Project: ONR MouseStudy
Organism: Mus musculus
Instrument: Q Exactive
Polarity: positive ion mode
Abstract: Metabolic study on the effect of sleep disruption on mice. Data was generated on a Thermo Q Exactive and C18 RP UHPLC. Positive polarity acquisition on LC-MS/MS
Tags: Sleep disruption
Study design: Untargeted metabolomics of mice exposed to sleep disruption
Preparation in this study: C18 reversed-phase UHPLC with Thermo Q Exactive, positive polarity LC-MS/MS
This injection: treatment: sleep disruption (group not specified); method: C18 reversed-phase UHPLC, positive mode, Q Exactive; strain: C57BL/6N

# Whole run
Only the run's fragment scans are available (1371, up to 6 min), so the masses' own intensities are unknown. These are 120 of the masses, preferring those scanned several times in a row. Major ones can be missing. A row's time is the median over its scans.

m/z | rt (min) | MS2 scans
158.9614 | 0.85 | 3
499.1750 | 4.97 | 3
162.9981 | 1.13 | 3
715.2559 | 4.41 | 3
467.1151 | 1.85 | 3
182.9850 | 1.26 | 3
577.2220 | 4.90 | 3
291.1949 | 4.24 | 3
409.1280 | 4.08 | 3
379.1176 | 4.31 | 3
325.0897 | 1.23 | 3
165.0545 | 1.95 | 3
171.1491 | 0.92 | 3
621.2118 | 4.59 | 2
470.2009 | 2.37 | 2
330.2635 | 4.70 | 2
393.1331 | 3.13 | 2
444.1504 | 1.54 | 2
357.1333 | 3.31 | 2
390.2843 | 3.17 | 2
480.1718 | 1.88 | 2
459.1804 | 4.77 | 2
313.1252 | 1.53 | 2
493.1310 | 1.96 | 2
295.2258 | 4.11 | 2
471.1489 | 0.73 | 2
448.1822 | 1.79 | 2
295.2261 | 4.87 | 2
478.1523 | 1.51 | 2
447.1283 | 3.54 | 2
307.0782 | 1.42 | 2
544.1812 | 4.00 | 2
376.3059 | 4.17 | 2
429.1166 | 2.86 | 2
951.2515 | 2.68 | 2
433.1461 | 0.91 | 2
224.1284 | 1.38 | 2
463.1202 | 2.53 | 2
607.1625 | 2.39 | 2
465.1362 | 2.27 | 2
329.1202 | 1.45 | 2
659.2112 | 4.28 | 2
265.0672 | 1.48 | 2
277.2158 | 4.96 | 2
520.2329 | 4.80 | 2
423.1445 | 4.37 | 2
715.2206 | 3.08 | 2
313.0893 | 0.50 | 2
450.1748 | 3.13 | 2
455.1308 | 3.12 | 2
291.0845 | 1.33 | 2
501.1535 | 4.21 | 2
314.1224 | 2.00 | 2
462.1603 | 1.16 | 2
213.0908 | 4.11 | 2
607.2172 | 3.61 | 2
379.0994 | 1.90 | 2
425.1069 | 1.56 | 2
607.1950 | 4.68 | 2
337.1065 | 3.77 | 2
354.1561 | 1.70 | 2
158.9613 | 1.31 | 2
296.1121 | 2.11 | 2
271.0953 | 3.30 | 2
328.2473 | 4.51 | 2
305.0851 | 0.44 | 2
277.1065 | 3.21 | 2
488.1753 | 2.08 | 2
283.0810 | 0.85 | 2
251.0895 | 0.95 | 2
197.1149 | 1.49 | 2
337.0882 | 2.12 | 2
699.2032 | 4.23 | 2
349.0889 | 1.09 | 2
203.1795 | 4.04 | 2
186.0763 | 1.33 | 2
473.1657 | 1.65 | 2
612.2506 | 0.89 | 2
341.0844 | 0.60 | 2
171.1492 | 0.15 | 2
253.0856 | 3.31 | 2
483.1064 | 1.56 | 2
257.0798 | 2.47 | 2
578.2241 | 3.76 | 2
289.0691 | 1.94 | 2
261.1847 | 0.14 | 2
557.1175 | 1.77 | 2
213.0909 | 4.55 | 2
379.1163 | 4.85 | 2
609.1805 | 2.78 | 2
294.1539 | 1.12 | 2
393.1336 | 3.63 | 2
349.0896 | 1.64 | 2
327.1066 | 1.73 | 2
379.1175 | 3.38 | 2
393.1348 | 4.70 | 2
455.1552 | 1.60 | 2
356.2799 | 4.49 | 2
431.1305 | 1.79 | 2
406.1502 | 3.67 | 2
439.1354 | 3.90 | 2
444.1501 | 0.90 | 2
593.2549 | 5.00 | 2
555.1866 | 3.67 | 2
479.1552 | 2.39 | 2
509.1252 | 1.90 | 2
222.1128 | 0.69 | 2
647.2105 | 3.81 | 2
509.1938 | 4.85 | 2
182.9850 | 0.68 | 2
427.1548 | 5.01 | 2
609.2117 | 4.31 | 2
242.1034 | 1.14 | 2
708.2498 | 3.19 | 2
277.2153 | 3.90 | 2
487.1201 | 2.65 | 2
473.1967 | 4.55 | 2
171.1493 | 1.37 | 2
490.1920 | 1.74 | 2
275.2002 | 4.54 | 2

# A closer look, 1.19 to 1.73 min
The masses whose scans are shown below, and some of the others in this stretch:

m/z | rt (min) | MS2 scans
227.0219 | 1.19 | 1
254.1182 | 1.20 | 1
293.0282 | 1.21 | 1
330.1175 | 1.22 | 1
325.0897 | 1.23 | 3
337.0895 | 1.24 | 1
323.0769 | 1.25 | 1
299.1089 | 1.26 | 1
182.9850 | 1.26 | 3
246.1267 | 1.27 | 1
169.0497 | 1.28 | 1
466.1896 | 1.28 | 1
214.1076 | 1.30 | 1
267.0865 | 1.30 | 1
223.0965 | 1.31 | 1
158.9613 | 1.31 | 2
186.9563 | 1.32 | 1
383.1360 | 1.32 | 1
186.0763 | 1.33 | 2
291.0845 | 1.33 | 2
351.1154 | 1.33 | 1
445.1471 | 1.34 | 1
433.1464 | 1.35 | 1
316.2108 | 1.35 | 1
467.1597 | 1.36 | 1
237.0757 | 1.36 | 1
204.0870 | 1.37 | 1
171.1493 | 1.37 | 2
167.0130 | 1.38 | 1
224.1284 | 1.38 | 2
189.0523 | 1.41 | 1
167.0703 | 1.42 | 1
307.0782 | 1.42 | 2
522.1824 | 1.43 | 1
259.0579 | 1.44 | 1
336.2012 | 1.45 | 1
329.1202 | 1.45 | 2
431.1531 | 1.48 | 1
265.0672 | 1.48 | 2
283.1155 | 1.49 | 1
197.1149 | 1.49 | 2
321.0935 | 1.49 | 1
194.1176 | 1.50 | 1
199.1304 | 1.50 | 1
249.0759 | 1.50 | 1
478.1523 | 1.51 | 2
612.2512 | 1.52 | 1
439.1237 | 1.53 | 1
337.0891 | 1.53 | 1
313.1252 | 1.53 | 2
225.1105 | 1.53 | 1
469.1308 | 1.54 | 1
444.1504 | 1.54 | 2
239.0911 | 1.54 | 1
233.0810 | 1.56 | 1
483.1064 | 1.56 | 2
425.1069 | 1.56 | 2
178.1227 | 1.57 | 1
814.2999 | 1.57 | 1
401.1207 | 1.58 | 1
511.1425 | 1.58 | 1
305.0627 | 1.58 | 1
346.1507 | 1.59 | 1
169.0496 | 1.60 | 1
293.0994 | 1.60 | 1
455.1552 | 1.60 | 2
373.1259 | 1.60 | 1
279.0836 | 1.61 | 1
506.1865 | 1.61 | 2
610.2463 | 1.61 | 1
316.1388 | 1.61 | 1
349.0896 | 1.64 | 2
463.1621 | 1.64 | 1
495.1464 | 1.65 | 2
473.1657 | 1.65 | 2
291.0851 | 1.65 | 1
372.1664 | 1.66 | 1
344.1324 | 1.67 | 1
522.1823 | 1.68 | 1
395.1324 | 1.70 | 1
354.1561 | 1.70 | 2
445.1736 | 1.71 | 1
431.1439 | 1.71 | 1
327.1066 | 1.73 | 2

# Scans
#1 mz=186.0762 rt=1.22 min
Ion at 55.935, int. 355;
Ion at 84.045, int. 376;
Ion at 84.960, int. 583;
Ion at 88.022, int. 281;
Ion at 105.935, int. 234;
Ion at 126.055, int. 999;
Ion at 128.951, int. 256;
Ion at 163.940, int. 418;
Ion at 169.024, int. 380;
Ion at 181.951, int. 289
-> Mass differences fit C2H4O2 to 126.055. Composition C8H12NO4+; not identified further. A better scan would help confirm this. Much of the strong signal is not assigned to this ion.

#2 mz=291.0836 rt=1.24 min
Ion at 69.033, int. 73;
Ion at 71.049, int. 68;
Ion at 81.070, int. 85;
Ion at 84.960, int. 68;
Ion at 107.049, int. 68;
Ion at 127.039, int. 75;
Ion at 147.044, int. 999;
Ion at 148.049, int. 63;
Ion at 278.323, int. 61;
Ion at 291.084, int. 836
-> Low-mass fragments fit 127.039 C6H7O3+, 81.070 C6H9+. Formula candidates: C13H16NaO6+ 0.27.

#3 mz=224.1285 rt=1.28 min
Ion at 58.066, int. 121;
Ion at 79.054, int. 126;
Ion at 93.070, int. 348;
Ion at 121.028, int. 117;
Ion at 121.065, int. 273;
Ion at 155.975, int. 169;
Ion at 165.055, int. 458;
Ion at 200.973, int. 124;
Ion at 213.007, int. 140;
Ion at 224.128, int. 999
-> Composition C12H18NO3+; not identified further.

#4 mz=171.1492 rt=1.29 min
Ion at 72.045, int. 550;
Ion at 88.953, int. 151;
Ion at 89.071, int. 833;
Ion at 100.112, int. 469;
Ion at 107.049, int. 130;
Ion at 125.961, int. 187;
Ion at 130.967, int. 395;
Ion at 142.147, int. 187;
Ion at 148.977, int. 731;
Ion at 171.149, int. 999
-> Fragment formulas: 100.112 C6H14N+, 89.071 C3H9N2O+, 72.045 C3H6NO+. Ion C9H19N2O+, likely [M+H]+ of C9H18N2O; structure open.

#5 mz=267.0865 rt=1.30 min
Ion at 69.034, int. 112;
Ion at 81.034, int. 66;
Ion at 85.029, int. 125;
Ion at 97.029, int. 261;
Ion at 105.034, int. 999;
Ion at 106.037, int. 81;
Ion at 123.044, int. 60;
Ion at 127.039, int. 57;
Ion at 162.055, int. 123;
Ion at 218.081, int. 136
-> Composition C13H15O6+; not identified further. Class: Benzene and substituted derivatives.
Candidates, with the chance of each: vacciniin, O=C(OCC1OC(O)C(O)C(O)C1O)c1ccccc1 as [M+H-H2O]+ (0.24); O=C(OC1C(CO)OC(O)C(O)C1O)c1ccccc1 as [M+H-H2O]+ (0.04); O=C(OC1C(O)C2COC(O2)C1O)c1ccccc1 as [M+H]+ (0.03); O=C(OC1C2OCC(O2)C(O)C1O)c1ccccc1 as [M+H]+ (0.03); O=C(OC1C2COC(O2)C(O)C1O)c1ccccc1 as [M+H]+ (0.03); none of these (0.63)

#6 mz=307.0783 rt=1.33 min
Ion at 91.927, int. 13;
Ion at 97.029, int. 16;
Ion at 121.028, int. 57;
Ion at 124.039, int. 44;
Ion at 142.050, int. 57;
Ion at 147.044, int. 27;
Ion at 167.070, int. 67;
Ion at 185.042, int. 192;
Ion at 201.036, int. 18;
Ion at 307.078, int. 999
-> Best ion formula, uncertain: C13H16NaO7+. A better scan would help confirm this.

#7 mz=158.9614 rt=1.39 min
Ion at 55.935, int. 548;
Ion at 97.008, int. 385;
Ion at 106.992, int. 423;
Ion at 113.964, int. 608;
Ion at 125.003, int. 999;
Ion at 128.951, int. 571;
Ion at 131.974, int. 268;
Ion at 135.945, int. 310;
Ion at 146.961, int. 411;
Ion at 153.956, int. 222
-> Reads as salt cluster ion.

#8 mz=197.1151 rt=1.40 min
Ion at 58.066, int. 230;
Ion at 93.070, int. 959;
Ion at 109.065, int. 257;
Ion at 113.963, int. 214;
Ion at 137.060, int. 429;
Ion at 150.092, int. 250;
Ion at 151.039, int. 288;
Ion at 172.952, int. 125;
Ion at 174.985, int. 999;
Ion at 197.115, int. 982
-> Low-mass fragments fit 58.066 C3H8N+.

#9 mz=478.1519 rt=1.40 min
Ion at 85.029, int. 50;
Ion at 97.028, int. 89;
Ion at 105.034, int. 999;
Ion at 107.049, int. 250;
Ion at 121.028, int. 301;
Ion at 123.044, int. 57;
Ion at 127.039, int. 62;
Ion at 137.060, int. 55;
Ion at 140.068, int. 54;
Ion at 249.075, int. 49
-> Low-mass fragments fit 85.029 C4H5O2+. Formula candidates: C17H29NNaO13+ 0.24.

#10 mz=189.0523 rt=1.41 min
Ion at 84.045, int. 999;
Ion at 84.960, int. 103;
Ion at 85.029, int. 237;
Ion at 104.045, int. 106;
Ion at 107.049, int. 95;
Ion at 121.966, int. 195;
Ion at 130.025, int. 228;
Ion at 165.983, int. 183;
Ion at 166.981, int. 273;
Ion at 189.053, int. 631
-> Composition C9H10NaO3+; not identified further. Another ion of the same compound would help confirm this. Much of the strong signal is not assigned to this ion.

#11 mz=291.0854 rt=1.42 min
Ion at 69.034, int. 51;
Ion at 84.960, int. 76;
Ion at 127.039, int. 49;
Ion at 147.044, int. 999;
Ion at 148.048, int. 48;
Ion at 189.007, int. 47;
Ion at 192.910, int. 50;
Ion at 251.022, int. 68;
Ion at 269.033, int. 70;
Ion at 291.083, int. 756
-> Formula candidates: C15H15O6+ 0.82. The first would be C15H14O6 as [M+H]+. Under C15H15O6+: assigned ions: 127.039 C6H7O3+, 69.034 C4H5O+.

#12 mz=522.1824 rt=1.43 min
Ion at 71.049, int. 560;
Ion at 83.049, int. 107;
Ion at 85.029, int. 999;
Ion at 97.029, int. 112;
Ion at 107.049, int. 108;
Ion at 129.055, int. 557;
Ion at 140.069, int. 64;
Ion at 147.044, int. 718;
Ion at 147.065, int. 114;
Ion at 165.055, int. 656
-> Best ion formula, uncertain: C21H32NO14+.

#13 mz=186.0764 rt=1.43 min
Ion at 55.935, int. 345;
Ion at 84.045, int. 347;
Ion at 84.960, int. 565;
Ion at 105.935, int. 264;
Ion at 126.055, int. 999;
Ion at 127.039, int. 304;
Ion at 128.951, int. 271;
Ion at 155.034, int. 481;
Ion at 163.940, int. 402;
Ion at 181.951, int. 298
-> Mass differences fit CH5N to 155.034, C2H4O2 to 126.055. Composition C8H12NO4+; not identified further. A better scan would help confirm this.

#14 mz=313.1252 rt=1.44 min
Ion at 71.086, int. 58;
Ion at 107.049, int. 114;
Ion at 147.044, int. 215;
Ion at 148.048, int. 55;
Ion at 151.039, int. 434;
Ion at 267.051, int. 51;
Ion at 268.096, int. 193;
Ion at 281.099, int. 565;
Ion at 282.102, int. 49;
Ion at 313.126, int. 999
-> Mass differences fit CH4O to 281.099. Low-mass fragments fit 71.086 C5H11+. Formula candidates: C13H22NaO7+ 0.31.

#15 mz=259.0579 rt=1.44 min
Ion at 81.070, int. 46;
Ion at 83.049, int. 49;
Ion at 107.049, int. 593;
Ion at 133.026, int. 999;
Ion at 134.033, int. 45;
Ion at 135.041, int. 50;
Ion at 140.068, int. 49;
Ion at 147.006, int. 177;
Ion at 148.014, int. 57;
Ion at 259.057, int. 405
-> Composition C12H12NaO5+; not identified further. Another ion of the same compound would help confirm this.

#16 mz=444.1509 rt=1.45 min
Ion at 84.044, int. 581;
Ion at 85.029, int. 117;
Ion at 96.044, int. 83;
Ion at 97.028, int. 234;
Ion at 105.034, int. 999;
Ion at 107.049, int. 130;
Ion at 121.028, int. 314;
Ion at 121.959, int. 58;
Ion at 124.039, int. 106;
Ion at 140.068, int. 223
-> Fragment formulas: 121.028 C7H5O2+, 107.049 C7H7O+, 105.034 C7H5O+, 97.028 C5H5O2+, 85.029 C4H5O2+, 84.044 C4H6NO+. Best ion formula, uncertain: C19H26NO11+.

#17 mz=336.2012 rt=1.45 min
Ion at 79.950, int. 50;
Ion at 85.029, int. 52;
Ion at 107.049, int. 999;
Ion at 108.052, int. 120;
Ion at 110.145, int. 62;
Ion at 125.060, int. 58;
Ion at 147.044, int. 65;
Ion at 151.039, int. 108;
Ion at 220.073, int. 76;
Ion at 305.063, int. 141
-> Low-mass fragments fit 85.029 C4H5O2+. Formula candidates: C15H30NO7+ 0.22.

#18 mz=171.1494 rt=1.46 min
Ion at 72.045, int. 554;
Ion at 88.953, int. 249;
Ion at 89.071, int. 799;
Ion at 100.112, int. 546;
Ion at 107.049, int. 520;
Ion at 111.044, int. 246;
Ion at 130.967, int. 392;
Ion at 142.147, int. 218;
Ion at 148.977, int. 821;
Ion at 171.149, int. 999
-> Peaks explained: 89.071 C3H9N2O+, 72.045 C3H6NO+. Ion C9H19N2O+, likely [M+H]+ of C9H18N2O; structure open.

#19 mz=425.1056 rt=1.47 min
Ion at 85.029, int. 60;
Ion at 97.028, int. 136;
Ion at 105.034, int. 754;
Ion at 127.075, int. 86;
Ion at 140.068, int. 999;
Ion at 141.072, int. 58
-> Best ion formula, uncertain: C19H21O11+. Much of the strong signal is not assigned to this ion.

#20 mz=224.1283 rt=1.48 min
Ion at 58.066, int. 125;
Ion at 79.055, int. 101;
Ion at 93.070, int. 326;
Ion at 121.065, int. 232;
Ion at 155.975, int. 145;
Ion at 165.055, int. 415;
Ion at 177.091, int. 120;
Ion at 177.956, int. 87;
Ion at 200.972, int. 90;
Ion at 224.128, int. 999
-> Composition C12H18NO3+; not identified further.

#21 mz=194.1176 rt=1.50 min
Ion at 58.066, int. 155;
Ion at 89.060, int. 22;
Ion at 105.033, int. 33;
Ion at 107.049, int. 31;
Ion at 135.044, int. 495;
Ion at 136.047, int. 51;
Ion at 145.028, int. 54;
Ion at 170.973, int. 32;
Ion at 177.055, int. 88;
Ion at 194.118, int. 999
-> Composition C11H16NO2+; not identified further.
Candidates for C11H16NO2 [M]+, with the chance of each: (4-carboxyphenyl)methyl-trimethylazanium, C[N+](C)(C)Cc1ccc(C(=O)O)cc1 (0.15); none of these (0.85)

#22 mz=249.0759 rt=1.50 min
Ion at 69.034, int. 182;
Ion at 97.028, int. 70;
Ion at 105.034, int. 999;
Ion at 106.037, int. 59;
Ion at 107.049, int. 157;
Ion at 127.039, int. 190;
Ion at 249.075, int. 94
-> Composition C13H13O5+; not identified further.
Candidates, with the chance of each: O=C(OC1C2OCC(O2)C2OC21)c1ccccc1 as [M+H]+ (0.08); O=C(OC1COC2C(=O)COC12)c1ccccc1 as [M+H]+ (0.08); O=C(OC1C(O)C2COC(O2)C1O)c1ccccc1 as [M+H-H2O]+ (0.05); O=C(OC1C2COC(O2)C2OC12)c1ccccc1 as [M+H]+ (in silico) (0.03); none of these (0.76)

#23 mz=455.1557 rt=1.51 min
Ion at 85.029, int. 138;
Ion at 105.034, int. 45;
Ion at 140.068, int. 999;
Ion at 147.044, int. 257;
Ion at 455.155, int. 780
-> Best ion formula, uncertain: C21H27O11+. Another ion of the same compound would help confirm this.

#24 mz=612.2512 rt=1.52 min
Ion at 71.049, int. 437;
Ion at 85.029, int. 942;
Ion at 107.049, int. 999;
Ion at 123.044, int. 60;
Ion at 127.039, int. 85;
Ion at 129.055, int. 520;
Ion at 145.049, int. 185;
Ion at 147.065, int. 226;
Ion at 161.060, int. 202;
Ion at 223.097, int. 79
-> Ion C25H42NO16+, likely [M+NH4]+ of C25H38O16; structure open. Class: Organooxygen compounds.

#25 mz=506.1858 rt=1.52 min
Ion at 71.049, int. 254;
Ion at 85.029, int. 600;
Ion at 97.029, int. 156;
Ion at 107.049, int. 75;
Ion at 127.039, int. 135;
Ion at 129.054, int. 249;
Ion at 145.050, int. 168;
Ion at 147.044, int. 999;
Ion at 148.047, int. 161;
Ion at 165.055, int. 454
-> Assigned ions: 165.055 C9H9O3+, 85.029 C4H5O2+. Ion C21H32NO13+, likely [M+NH4]+ of C21H28O13; structure open. Class: Cinnamic acids and derivatives.
Candidates for C21H28O13 [M+NH4]+, with the chance of each: O=C(C=Cc1ccc(OC2OC(CO)C(O)C(O)C2O)cc1)OC1OC(CO)C(O)C(O)C1O (in silico) (0.20); none of these (0.80)

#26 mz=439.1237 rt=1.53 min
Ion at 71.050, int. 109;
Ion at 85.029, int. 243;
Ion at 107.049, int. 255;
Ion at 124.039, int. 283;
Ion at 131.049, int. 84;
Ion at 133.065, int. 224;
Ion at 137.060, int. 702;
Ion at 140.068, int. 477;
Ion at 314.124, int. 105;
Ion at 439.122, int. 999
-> Low-mass fragments fit 85.029 C4H5O2+, 71.050 C4H7O+. Formula candidates: C21H19N4O7+ 0.08.

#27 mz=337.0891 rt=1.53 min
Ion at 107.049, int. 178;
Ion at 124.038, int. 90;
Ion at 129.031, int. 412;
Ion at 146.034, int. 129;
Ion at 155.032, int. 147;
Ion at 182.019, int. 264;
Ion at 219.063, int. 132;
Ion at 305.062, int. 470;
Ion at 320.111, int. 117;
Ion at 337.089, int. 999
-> Mass differences fit CH4O to 305.062. Peaks explained: 305.062 C13H14NaO7+, 129.031 C7H6NaO+, 107.049 C7H7O+. Best ion formula, uncertain: C14H18NaO8+.

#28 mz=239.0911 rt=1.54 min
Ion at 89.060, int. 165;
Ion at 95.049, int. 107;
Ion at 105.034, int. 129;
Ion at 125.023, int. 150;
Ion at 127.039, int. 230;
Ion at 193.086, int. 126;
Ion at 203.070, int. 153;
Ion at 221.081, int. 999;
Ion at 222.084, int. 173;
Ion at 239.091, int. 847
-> Composition C12H15O5+; not identified further.

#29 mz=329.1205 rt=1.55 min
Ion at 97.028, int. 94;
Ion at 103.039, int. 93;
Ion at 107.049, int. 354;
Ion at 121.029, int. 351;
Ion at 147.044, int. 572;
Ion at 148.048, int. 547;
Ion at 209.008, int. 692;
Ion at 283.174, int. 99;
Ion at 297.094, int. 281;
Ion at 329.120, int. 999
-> Mass differences fit CH4O to 297.094. Low-mass fragments fit 103.039 C4H7O3+.

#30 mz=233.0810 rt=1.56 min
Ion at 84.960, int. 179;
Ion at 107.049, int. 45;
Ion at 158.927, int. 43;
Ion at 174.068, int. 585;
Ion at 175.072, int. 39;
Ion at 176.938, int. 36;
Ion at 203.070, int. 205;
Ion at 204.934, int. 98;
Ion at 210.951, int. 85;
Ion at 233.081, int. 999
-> Mass differences fit CH2O to 203.070. Fragment formulas: 203.070 C12H11O3+, 107.049 C7H7O+. Ion C13H13O4+, likely [M+H]+ of C13H12O4; structure open.
Candidates for C13H12O4 [M+H]+, with the chance of each: 6,7-dimethoxynaphthalene-2-carboxylic acid, COc1cc2ccc(C(=O)O)cc2cc1OC (0.10); none of these (0.90)

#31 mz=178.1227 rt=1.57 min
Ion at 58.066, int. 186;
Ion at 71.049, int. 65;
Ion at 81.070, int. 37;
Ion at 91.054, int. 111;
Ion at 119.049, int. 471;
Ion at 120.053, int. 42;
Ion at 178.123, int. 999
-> Fragments: 119.049 C8H7O+, 91.054 C7H7+, 71.049 C4H7O+, 58.066 C3H8N+. Composition C11H16NO+; not identified further.
Candidates for C11H16NO [M]+, with the chance of each: (3-formylphenyl)methyl-trimethylazanium, C[N+](C)(C)Cc1cccc(C=O)c1 (0.34); (2-formylphenyl)methyl-trimethylazanium, C[N+](C)(C)Cc1ccccc1C=O (0.27); trimethyl(phenacyl)azanium, C[N+](C)(C)CC(=O)c1ccccc1 (0.16); (4-formylphenyl)methyl-trimethylazanium, C[N+](C)(C)Cc1ccc(C=O)cc1 (0.04); none of these (0.19)

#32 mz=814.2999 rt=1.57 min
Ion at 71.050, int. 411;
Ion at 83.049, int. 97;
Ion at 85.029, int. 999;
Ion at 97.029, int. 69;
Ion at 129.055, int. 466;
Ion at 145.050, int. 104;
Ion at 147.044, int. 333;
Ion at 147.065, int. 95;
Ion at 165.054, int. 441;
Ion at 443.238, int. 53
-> Low-mass fragments fit 85.029 C4H5O2+, 71.050 C4H7O+.

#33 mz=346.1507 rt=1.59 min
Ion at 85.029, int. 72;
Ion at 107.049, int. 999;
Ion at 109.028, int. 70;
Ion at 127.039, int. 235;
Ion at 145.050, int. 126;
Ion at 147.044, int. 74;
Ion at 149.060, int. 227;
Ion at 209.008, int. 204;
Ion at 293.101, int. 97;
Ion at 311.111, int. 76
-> Low-mass fragments fit 85.029 C4H5O2+. Formula candidates: C15H24NO8+ 0.14. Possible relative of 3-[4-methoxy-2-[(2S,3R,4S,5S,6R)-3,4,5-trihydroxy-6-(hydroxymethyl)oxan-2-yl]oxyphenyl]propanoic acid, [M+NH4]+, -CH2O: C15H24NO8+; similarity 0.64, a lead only.

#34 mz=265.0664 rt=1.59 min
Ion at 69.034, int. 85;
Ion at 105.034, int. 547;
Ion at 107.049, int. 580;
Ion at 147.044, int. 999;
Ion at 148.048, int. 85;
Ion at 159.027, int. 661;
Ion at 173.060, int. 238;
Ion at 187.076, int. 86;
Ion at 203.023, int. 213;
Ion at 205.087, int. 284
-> Low-mass fragments fit 69.034 C4H5O+.

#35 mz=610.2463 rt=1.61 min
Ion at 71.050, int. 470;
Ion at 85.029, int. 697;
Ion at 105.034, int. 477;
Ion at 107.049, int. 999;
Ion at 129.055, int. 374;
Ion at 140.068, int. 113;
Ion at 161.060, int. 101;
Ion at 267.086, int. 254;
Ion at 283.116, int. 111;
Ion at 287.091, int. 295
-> Low-mass fragments fit 85.029 C4H5O2+, 71.050 C4H7O+. Formula candidates: C29H40NO13+ 0.10.

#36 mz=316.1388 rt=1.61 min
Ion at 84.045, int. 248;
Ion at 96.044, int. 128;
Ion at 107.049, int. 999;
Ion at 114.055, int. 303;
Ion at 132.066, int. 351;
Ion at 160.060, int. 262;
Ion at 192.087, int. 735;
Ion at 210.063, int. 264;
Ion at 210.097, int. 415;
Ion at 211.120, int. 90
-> Best ion formula, uncertain: C14H22NO7+.

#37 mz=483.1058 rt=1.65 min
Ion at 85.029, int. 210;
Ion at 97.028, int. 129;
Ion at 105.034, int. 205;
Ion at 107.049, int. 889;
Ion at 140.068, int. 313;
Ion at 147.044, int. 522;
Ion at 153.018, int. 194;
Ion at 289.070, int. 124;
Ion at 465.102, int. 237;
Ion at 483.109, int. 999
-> Low-mass fragments fit 85.029 C4H5O2+.

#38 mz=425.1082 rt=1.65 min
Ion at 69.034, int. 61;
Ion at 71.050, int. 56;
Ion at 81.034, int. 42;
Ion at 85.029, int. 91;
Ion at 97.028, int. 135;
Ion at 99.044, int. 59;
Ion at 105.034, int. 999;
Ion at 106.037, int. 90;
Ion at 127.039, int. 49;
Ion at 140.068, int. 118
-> Assigned product ions: 105.034 C7H5O+, 97.028 C5H5O2+, 85.029 C4H5O2+. Best ion formula, uncertain: C19H21O11+.

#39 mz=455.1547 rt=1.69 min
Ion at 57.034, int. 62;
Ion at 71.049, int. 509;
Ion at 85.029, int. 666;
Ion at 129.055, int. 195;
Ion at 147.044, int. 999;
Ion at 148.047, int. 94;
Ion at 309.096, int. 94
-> Composition C21H27O11+; not identified further.

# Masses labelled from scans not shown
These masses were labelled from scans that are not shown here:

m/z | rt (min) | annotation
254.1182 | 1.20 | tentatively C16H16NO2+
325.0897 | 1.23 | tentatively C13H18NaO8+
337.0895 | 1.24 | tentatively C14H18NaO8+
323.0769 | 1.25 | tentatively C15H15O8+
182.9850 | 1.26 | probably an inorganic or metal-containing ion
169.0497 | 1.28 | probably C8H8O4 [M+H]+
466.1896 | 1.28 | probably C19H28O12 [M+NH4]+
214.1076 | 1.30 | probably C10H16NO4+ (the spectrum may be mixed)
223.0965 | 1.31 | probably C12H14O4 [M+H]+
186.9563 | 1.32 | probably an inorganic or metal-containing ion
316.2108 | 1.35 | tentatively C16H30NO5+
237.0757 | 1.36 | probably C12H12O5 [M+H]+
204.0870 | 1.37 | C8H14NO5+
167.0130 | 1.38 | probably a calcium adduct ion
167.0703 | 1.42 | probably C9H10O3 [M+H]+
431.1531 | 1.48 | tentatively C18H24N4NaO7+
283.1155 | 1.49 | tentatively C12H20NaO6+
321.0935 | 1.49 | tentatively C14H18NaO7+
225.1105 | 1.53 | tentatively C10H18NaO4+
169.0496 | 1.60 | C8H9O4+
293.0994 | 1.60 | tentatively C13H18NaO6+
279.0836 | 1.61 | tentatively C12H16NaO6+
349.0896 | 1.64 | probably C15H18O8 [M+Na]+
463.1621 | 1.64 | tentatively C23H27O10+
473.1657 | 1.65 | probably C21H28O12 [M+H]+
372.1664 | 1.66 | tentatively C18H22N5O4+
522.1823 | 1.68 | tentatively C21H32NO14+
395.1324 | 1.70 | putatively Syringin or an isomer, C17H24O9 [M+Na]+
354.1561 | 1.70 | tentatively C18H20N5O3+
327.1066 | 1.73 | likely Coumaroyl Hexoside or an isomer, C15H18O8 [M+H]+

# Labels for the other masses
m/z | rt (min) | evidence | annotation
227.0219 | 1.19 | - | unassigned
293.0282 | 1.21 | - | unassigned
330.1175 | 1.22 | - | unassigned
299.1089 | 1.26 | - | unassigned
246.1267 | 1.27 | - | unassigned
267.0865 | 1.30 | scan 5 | C13H15O6+
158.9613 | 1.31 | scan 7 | probably a salt cluster ion
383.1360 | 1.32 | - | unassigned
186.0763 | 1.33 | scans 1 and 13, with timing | probably [M+NH4]+ of the molecule that gives 169.0497 (C8H8O4)
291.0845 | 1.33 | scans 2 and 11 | unassigned
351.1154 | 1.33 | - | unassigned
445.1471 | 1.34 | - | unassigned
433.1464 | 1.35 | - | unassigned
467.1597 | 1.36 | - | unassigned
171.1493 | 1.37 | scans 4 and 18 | probably C9H18N2O [M+H]+
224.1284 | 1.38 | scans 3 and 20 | C12H18NO3+
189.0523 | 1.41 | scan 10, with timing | probably [M+Na]+ of the molecule that gives 167.0703 (C9H10O3)
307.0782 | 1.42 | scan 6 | tentatively C13H16NaO7+
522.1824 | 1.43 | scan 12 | tentatively C21H32NO14+
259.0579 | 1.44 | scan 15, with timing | probably [M+Na]+ of the molecule that gives 237.0757 (C12H12O5)
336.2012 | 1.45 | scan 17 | unassigned
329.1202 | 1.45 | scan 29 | unassigned
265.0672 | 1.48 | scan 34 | unassigned
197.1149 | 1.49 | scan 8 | unassigned
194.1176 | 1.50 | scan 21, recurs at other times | C11H16NO2+ (perhaps background, or a peak's tail)
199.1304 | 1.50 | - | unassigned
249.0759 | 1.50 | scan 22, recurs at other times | C13H13O5+ (perhaps background, or a peak's tail)
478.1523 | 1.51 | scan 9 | unassigned
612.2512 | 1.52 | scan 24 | probably C25H38O16 [M+NH4]+
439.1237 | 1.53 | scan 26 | unassigned
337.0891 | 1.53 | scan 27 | tentatively C14H18NaO8+
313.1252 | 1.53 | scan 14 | unassigned
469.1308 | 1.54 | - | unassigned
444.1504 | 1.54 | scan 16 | tentatively C19H26NO11+
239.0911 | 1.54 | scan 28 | C12H15O5+
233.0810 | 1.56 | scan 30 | probably C13H12O4 [M+H]+
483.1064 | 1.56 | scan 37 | unassigned
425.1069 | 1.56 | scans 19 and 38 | tentatively C19H21O11+ (the spectrum may be mixed)
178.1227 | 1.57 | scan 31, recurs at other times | C11H16NO+ (perhaps background, or a peak's tail)
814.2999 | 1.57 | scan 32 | unassigned
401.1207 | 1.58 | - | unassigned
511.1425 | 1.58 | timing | probably [M+Na]+ of the molecule that gives 506.1865 (C21H28O13)
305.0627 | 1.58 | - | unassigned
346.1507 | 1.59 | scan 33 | unassigned
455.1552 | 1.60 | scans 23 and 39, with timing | probably [M+H-H2O]+ of the molecule that gives 473.1657 (C21H28O12)
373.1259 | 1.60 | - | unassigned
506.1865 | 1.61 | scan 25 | probably C21H28O13 [M+NH4]+
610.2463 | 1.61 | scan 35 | unassigned
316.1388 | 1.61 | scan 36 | tentatively C14H22NO7+
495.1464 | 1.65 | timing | probably [M+Na]+ of the molecule that gives 473.1657 (C21H28O12)
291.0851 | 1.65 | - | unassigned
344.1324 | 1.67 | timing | probably [M+NH4]+ of the molecule that gives 327.1066 (likely Coumaroyl Hexoside or an isomer)
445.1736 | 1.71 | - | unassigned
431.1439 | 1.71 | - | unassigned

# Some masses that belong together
- At 1.28 min, 2 masses probably come from one molecule, C8H8O4: 169.0497 [M+H]+ and 186.0763 [M+NH4]+.
- At 1.36 min, 2 masses probably come from one molecule, C12H12O5: 237.0757 [M+H]+ and 259.0579 [M+Na]+.
- At 1.42 min, 2 masses probably come from one molecule, C9H10O3: 167.0703 [M+H]+ and 189.0523 [M+Na]+.
- At 1.61 min, 2 masses probably come from one molecule, C21H28O13: 506.1865 [M+NH4]+ and 511.1425 [M+Na]+.
- At 1.65 min, 3 masses probably come from one molecule, C21H28O12: 473.1657 [M+H]+, 495.1464 [M+Na]+ and 455.1552 [M+H-H2O]+.
- At 1.73 min, 2 masses probably come from one molecule, likely Coumaroyl Hexoside or an isomer (C15H18O8): 327.1066 [M+H]+ and 344.1324 [M+NH4]+.